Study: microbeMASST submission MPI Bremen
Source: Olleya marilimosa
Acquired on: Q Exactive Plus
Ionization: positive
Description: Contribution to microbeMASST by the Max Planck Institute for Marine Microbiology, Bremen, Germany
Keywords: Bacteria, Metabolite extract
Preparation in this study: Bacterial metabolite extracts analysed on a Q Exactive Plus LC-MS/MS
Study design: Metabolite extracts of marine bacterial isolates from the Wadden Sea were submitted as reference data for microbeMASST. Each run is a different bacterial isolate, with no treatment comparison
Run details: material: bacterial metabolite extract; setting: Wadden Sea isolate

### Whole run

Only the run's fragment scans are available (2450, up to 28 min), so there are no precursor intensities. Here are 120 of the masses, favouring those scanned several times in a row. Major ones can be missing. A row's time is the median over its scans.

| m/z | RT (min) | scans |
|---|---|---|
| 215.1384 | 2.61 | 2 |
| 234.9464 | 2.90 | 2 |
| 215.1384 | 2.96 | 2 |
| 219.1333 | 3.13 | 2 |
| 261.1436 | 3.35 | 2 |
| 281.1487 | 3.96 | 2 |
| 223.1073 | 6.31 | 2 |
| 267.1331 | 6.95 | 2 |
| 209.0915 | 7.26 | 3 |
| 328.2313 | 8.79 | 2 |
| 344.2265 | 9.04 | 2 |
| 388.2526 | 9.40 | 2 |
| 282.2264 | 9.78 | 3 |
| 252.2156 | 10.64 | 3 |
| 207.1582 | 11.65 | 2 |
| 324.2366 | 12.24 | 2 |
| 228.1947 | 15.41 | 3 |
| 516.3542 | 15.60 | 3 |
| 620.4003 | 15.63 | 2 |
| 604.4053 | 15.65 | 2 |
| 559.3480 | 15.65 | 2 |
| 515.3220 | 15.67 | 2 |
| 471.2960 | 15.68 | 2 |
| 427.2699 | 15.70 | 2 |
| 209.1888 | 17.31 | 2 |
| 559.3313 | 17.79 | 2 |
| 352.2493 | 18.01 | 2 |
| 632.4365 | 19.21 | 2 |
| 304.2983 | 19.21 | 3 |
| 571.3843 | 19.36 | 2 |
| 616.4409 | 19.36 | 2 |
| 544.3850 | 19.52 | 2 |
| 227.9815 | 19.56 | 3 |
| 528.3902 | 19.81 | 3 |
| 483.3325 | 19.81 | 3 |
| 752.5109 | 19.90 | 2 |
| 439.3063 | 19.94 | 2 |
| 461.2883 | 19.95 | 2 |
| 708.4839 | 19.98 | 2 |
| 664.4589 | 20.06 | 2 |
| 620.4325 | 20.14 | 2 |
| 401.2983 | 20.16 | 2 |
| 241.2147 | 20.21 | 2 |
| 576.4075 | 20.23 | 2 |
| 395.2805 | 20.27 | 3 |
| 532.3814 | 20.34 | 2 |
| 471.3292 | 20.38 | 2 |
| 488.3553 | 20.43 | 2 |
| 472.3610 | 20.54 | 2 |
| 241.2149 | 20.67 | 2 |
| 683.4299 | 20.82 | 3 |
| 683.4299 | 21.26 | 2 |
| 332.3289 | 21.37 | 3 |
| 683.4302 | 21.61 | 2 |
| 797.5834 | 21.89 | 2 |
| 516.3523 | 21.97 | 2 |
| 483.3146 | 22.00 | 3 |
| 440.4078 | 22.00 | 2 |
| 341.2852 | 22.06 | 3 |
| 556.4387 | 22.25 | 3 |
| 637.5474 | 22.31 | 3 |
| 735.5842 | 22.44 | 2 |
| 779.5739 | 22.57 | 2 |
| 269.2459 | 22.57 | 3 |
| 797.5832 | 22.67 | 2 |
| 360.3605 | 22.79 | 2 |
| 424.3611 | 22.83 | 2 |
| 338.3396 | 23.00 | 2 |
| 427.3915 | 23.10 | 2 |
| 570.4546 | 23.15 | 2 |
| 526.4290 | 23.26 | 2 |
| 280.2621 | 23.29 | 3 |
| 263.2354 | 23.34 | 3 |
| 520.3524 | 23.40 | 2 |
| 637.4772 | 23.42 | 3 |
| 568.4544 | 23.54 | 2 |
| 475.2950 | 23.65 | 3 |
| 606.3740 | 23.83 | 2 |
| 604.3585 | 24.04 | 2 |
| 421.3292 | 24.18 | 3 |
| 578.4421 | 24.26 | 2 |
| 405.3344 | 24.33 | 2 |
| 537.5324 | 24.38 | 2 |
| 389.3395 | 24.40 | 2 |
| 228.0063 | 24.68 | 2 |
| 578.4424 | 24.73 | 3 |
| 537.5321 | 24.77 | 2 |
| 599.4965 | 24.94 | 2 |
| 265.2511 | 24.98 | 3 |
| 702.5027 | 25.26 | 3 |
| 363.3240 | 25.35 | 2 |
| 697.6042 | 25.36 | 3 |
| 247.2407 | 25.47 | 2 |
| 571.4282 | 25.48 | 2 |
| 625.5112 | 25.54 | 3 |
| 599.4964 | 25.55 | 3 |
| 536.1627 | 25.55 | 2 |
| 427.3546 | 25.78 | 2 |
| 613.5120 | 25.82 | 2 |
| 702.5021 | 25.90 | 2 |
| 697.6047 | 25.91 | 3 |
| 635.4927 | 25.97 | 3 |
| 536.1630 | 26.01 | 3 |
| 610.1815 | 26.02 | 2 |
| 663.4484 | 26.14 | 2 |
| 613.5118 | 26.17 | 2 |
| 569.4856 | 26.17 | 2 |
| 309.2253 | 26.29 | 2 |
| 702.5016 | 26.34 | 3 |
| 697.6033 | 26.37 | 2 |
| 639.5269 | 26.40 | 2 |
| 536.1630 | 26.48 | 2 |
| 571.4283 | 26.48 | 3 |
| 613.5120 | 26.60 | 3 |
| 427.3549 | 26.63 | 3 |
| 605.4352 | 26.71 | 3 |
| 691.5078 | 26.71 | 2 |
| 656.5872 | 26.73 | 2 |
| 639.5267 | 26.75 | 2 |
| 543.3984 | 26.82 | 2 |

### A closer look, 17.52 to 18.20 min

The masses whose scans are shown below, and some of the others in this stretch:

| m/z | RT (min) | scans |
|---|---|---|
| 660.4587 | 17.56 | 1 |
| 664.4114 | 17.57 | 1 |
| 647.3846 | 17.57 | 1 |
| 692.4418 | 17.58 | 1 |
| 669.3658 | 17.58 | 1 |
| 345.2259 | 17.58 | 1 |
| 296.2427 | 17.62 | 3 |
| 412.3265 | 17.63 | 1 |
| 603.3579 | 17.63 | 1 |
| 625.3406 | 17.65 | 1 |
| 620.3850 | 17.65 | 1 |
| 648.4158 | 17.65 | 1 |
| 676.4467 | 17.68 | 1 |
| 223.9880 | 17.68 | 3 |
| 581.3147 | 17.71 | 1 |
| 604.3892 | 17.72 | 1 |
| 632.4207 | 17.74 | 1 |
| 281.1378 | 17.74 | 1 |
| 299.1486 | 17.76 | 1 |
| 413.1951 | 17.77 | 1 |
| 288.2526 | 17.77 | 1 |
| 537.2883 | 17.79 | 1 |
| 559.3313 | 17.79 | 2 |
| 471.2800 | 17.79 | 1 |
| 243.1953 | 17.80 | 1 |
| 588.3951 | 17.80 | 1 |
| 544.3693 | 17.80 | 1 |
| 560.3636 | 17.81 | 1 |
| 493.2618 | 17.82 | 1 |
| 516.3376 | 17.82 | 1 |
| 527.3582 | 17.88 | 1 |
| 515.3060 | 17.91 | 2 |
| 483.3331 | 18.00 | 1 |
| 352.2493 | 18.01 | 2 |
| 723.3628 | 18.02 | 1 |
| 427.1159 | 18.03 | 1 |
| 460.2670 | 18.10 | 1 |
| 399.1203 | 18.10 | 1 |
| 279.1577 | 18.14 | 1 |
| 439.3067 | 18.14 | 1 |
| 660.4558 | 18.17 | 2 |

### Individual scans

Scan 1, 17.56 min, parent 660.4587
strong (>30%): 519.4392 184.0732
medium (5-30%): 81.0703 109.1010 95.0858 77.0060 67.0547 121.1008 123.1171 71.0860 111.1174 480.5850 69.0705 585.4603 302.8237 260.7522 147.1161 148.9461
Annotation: The ion is C35H67NO8P+. Class: Glycerophospholipids.
Annotated peaks:
m/z 585.4603 C34H66O5P+
m/z 519.4392 C33H59O4+
m/z 184.0732 C5H15NO4P+
m/z 147.1161 C11H15+
m/z 123.1171 C9H15+
m/z 121.1008 C9H13+
m/z 111.1174 C8H15+
m/z 109.1010 C8H13+
m/z 95.0858 C7H11+
m/z 81.0703 C6H9+
m/z 71.0860 C5H11+
m/z 69.0705 C5H9+
m/z 67.0547 C5H7+

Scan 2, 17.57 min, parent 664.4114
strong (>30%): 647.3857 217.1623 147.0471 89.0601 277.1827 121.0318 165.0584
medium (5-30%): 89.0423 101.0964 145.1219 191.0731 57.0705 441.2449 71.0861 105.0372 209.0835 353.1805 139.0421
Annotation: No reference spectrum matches. Tentative formulas, best first: C39H58N3O4S+, score 0.11. Losses from the precursor: NH3 to 647.3857. Fragments with one fitting formula: 101.0964 C6H13O+, 89.0601 C4H9O2+, 71.0861 C5H11+, 57.0705 C4H9+.

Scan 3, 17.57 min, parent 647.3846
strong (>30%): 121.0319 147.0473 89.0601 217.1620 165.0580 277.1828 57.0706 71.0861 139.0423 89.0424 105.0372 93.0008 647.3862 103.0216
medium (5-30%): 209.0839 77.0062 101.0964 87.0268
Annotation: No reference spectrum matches. No confident formula. Fragments with one fitting formula: 101.0964 C6H13O+, 89.0601 C4H9O2+, 71.0861 C5H11+.

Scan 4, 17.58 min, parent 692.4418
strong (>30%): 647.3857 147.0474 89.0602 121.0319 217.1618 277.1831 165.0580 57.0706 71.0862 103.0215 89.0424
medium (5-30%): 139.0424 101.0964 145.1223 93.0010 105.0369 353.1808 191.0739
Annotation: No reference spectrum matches. No confident formula. Losses from the precursor: C2H7N to 647.3857. Fragments with one fitting formula: 145.1223 C8H17O2+, 101.0964 C6H13O+, 89.0602 C4H9O2+, 71.0862 C5H11+, 57.0706 C4H9+.

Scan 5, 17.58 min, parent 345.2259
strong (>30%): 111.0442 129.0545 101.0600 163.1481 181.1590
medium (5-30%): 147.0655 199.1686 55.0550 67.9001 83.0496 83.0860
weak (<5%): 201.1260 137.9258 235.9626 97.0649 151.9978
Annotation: C18H33O6+; most likely C18H32O6 as [M+H]+. No structure assigned. Class: Fatty Acyls.
Structure candidates for C18H32O6 [M+H]+, most likely first:
O=C(O)CCCCCCCCCCCOC(=O)CCCCC(=O)O (in silico), p=0.12
CCCCCCCCCC(CC(=O)O)OC(=O)CCCCC(=O)O (in silico), p=0.03
none of these, p=0.85
Annotated peaks:
m/z 199.1686 C12H23O2+
m/z 181.1590 C12H21O+
m/z 163.1481 C12H19+
m/z 147.0655 C6H11O4+
m/z 129.0545 C6H9O3+
m/z 111.0442 C6H7O2+
m/z 101.0600 C5H9O2+
m/z 97.0649 C6H9O+
m/z 83.0860 C6H11+
m/z 83.0496 C5H7O+
m/z 55.0550 C4H7+

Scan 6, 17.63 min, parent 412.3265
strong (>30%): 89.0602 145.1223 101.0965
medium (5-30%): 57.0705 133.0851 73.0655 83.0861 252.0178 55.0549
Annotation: [M+NH4]+ of C20H42O7; best candidate, uncertain: CCCCOCCOCCOCCOCCOCCOCCOCCCC. Class: Organooxygen compounds.
Structure candidates for C20H42O7 [M+NH4]+, most likely first:
CCCCOCCOCCOCCOCCOCCOCCOCCCC, p=0.70
none of these, p=0.30
Annotated peaks:
m/z 145.1223 C8H17O2+
m/z 133.0851 C6H13O3+
m/z 101.0965 C6H13O+
m/z 89.0602 C4H9O2+
m/z 83.0861 C6H11+
m/z 73.0655 C4H9O+
m/z 57.0705 C4H9+
m/z 55.0549 C4H7+

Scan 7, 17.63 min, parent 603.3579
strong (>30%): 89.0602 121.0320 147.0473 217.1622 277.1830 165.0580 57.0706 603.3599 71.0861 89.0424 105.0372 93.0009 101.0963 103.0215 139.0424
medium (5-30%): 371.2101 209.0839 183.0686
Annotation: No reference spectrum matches. No confident formula. Fragments with one fitting formula: 101.0963 C6H13O+, 89.0602 C4H9O2+, 71.0861 C5H11+, 57.0706 C4H9+.

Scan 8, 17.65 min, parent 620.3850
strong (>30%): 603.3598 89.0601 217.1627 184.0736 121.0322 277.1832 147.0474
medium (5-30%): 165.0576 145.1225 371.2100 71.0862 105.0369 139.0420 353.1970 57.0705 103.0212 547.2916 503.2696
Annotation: Tentative composition C31H59NO9P+. This scan alone may not settle the call.

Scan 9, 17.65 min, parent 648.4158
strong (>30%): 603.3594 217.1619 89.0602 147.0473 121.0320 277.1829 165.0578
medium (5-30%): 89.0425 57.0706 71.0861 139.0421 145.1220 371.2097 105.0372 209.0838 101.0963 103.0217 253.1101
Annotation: Tentative composition C30H66NO9S2+.
Annotated peaks:
m/z 603.3594 C28H59O9S2+
m/z 371.2097 C16H35O7S+
m/z 277.1829 C14H29O3S+
m/z 253.1101 C10H21O5S+
m/z 217.1619 C12H25OS+
m/z 209.0838 C8H17O4S+
m/z 165.0578 C6H13O3S+
m/z 147.0473 C6H11O2S+
m/z 145.1220 C8H17O2+
m/z 139.0421 C4H11O3S+
m/z 121.0320 C4H9O2S+
m/z 105.0372 C4H9OS+
m/z 103.0217 C4H7OS+
m/z 101.0963 C6H13O+
m/z 89.0602 C4H9O2+
m/z 89.0425 C4H9S+
m/z 71.0861 C5H11+
m/z 57.0706 C4H9+

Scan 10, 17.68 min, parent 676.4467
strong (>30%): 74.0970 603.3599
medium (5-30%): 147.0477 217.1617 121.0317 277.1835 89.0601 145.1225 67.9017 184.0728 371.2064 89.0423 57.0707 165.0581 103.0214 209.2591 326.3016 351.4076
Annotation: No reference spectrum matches. No confident formula. Fragments with one fitting formula: 145.1225 C8H17O2+, 89.0601 C4H9O2+, 74.0970 C4H12N+.

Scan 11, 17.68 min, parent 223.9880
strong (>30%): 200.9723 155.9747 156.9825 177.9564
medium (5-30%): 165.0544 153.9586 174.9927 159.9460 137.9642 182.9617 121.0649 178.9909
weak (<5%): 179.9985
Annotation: Likely inorganic or metal-containing ion.

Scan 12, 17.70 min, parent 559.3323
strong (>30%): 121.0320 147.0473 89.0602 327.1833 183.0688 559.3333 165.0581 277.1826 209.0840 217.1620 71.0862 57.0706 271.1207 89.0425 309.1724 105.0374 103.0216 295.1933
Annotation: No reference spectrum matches. Tentative formulas, best first: C27H51N4O4S2+, score 0.08. Fragments with one fitting formula: 89.0602 C4H9O2+, 71.0862 C5H11+, 57.0706 C4H9+.

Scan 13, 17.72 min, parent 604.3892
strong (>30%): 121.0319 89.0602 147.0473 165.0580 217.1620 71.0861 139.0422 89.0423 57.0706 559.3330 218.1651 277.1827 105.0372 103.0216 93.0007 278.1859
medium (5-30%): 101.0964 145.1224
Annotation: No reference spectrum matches. No confident formula. Losses from the precursor: C2H7N to 559.3330. Fragments with one fitting formula: 145.1224 C8H17O2+, 101.0964 C6H13O+, 89.0602 C4H9O2+, 71.0861 C5H11+, 57.0706 C4H9+.

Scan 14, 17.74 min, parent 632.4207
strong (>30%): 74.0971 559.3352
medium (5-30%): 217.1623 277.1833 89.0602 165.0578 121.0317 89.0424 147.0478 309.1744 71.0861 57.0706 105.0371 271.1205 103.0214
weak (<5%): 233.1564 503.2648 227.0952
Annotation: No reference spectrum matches. No confident formula. Fragments with one fitting formula: 89.0602 C4H9O2+, 74.0971 C4H12N+, 71.0861 C5H11+, 57.0706 C4H9+.

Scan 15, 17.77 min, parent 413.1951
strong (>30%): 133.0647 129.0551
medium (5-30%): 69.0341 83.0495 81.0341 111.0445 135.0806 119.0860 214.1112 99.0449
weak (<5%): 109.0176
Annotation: Tentative composition C24H29O6+.
Annotated peaks:
m/z 135.0806 C9H11O+
m/z 133.0647 C9H9O+
m/z 129.0551 C6H9O3+
m/z 119.0860 C9H11+
m/z 111.0445 C6H7O2+
m/z 83.0495 C5H7O+
m/z 81.0341 C5H5O+
m/z 69.0341 C4H5O+

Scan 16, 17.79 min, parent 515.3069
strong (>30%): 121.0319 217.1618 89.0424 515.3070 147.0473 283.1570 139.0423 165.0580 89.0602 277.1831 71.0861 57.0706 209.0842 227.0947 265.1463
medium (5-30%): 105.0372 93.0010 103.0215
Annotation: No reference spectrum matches. No confident formula. Fragments with one fitting formula: 89.0602 C4H9O2+, 71.0861 C5H11+.

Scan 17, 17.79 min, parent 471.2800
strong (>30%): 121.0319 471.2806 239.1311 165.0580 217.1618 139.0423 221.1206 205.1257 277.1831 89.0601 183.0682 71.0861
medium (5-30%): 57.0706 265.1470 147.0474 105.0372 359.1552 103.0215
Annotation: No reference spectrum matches. No confident formula. Fragments with one fitting formula: 89.0601 C4H9O2+, 71.0861 C5H11+, 57.0706 C4H9+.

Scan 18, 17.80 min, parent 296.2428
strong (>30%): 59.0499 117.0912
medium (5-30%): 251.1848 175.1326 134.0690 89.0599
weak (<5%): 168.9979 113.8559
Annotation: C14H34NO5+; most likely C14H30O5 as [M+NH4]+. No structure assigned.
Structure candidates for C14H30O5 [M+NH4]+, most likely first:
CCOCC(C)OCC(C)OCC(C)OCC(C)O, p=0.27
2-[2-[2-(2-ethoxypropoxy)propoxy]propoxy]propan-1-ol, CCOC(C)COC(C)COC(C)COC(C)CO, p=0.08
CCOCCCOCCCOCCCOCCCO (in silico), p=0.03
none of these, p=0.62
Annotated peaks:
m/z 251.1848 C12H27O5+
m/z 117.0912 C6H13O2+
m/z 89.0599 C4H9O2+
m/z 59.0499 C3H7O+

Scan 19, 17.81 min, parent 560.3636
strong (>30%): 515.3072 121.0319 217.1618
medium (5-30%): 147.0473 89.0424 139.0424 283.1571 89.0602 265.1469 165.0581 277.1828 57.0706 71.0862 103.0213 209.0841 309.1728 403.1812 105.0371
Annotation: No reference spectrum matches. No confident formula. Losses from the precursor: C2H7N to 515.3072. Fragments with one fitting formula: 89.0602 C4H9O2+, 71.0862 C5H11+, 57.0706 C4H9+.

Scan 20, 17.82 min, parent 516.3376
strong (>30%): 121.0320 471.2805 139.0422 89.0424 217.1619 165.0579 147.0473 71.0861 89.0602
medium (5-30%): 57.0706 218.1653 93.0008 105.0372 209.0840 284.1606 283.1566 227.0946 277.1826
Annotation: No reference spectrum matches. No confident formula. Losses from the precursor: C2H7N to 471.2805. Fragments with one fitting formula: 89.0602 C4H9O2+, 71.0861 C5H11+, 57.0706 C4H9+.

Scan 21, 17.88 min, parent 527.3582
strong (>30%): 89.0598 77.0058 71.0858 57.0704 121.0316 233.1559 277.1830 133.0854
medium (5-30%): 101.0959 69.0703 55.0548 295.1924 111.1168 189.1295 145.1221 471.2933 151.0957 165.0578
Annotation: Tentative composition C26H55O8S+. Class: Organooxygen compounds.
Structure candidates for C26H54O8S [M+H]+, most likely first:
CCCCCCCCS(=O)CCOCCOCCOCCOCCOCCOCCOCCCC (in silico), p=0.15
none of these, p=0.85
Annotated peaks:
m/z 295.1924 C14H31O4S+
m/z 277.1830 C14H29O3S+
m/z 233.1559 C12H25O2S+
m/z 189.1295 C10H21OS+
m/z 165.0578 C6H13O3S+
m/z 151.0957 C6H15O4+
m/z 145.1221 C8H17O2+
m/z 133.0854 C6H13O3+
m/z 121.0316 C4H9O2S+
m/z 111.1168 C8H15+
m/z 101.0959 C6H13O+
m/z 89.0598 C4H9O2+
m/z 77.0058 C2H5OS+
m/z 71.0858 C5H11+
m/z 69.0703 C5H9+
m/z 57.0704 C4H9+
m/z 55.0548 C4H7+

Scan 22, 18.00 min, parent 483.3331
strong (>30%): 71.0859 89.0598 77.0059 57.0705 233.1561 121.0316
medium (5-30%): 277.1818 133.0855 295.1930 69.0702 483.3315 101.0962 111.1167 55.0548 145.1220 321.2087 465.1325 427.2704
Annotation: Tentative composition C24H51O7S+.
Annotated peaks:
m/z 483.3315 C24H51O7S+ (precursor)
m/z 427.2704 C20H43O7S+
m/z 321.2087 C16H33O4S+
m/z 295.1930 C14H31O4S+
m/z 277.1818 C14H29O3S+
m/z 233.1561 C12H25O2S+
m/z 145.1220 C8H17O2+
m/z 121.0316 C4H9O2S+
m/z 111.1167 C8H15+
m/z 101.0962 C6H13O+
m/z 77.0059 C2H5OS+
m/z 71.0859 C5H11+
m/z 69.0702 C5H9+
m/z 57.0705 C4H9+
m/z 55.0548 C4H7+

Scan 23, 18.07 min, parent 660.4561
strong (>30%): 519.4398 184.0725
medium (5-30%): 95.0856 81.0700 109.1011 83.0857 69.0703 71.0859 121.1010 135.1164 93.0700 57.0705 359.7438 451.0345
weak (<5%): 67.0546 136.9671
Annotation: The ion is C35H67NO8P+. Class: Glycerophospholipids.
Annotated peaks:
m/z 519.4398 C33H59O4+
m/z 184.0725 C5H15NO4P+
m/z 135.1164 C10H15+
m/z 121.1010 C9H13+
m/z 109.1011 C8H13+
m/z 95.0856 C7H11+
m/z 93.0700 C7H9+
m/z 83.0857 C6H11+
m/z 81.0700 C6H9+
m/z 71.0859 C5H11+
m/z 69.0703 C5H9+
m/z 67.0546 C5H7+
m/z 57.0705 C4H9+

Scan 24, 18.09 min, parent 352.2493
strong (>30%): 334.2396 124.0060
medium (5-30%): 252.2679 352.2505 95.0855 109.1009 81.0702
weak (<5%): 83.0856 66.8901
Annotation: C17H38NO4S+; most likely C17H37NO4S as [M+H]+. No structure assigned. Class: Organic sulfonic acids and derivatives.
Annotated peaks:
m/z 352.2505 C17H38NO4S+ (precursor)
m/z 334.2396 C17H36NO3S+
m/z 252.2679 C17H34N+
m/z 124.0060 C2H6NO3S+
m/z 109.1009 C8H13+
m/z 95.0855 C7H11+
m/z 83.0856 C6H11+
m/z 81.0702 C6H9+

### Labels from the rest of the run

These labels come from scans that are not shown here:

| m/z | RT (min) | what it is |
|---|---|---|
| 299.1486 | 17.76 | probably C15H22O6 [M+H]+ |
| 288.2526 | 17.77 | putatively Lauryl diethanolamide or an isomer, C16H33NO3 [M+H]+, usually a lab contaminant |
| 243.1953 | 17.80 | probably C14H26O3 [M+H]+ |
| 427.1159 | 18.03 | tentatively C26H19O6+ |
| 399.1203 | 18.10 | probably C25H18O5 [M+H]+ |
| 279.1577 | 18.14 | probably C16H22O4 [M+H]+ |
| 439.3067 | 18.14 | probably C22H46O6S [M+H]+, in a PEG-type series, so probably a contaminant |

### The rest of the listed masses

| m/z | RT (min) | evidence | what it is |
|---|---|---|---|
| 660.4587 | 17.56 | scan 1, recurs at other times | C35H67NO8P+ (perhaps background, or a peak's tail) |
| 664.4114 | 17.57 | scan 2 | unknown |
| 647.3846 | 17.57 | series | likely a PEG-type polymer or detergent, one of a series with steps of C2H4O |
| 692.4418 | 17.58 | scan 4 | unknown |
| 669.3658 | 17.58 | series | likely a PEG-type polymer or detergent, one of a series with steps of C2H4O |
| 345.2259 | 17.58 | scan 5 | probably C18H32O6 [M+H]+ |
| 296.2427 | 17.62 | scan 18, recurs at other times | probably C14H30O5 [M+NH4]+ (perhaps background, or a peak's tail) |
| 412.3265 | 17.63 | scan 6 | tentatively CCCCOCCOCCOCCOCCOCCOCCOCCCC, C20H42O7 [M+NH4]+, usually a lab contaminant |
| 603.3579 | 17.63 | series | likely a PEG-type polymer or detergent, one of a series with steps of C2H4O |
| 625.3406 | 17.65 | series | likely a PEG-type polymer or detergent, one of a series with steps of C2H4O |
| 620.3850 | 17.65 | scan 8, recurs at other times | tentatively C31H59NO9P+ (perhaps background, or a peak's tail) |
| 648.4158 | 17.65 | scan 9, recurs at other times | tentatively C30H66NO9S2+ (perhaps background, or a peak's tail) |
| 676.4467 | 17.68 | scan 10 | unknown |
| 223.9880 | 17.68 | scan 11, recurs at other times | probably an inorganic or metal-containing ion (perhaps background, or a peak's tail) |
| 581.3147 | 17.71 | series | likely a PEG-type polymer or detergent, one of a series with steps of C2H4O |
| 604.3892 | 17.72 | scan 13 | unknown |
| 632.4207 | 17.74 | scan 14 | unknown |
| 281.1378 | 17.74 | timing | probably [M+H-H2O]+ of the molecule that gives 299.1486 (C15H22O6) |
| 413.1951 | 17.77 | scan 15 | tentatively C24H29O6+ |
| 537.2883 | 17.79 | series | likely a PEG-type polymer or detergent, one of a series with steps of C2H4O |
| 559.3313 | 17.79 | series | likely a PEG-type polymer or detergent, one of a series with steps of C2H4O |
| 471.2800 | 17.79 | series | likely a PEG-type polymer or detergent, one of a series with steps of C2H4O |
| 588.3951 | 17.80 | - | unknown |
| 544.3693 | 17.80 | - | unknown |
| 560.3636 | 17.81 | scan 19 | unknown |
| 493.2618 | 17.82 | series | likely a PEG-type polymer or detergent, one of a series with steps of C2H4O |
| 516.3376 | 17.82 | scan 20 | unknown |
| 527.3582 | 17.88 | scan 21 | tentatively C26H55O8S+, in a PEG-type series, so probably a contaminant |
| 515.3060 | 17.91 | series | likely a PEG-type polymer or detergent, one of a series with steps of C2H4O |
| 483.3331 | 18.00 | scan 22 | tentatively C24H51O7S+, in a PEG-type series, so probably a contaminant |
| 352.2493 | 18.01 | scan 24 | probably C17H37NO4S [M+H]+ |
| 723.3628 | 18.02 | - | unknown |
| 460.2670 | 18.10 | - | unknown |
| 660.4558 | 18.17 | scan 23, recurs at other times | C35H67NO8P+ (perhaps background, or a peak's tail) |

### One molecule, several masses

- At 17.76 min, 2 masses probably come from one molecule, C15H22O6: 299.1486 [M+H]+ and 281.1378 [M+H-H2O]+.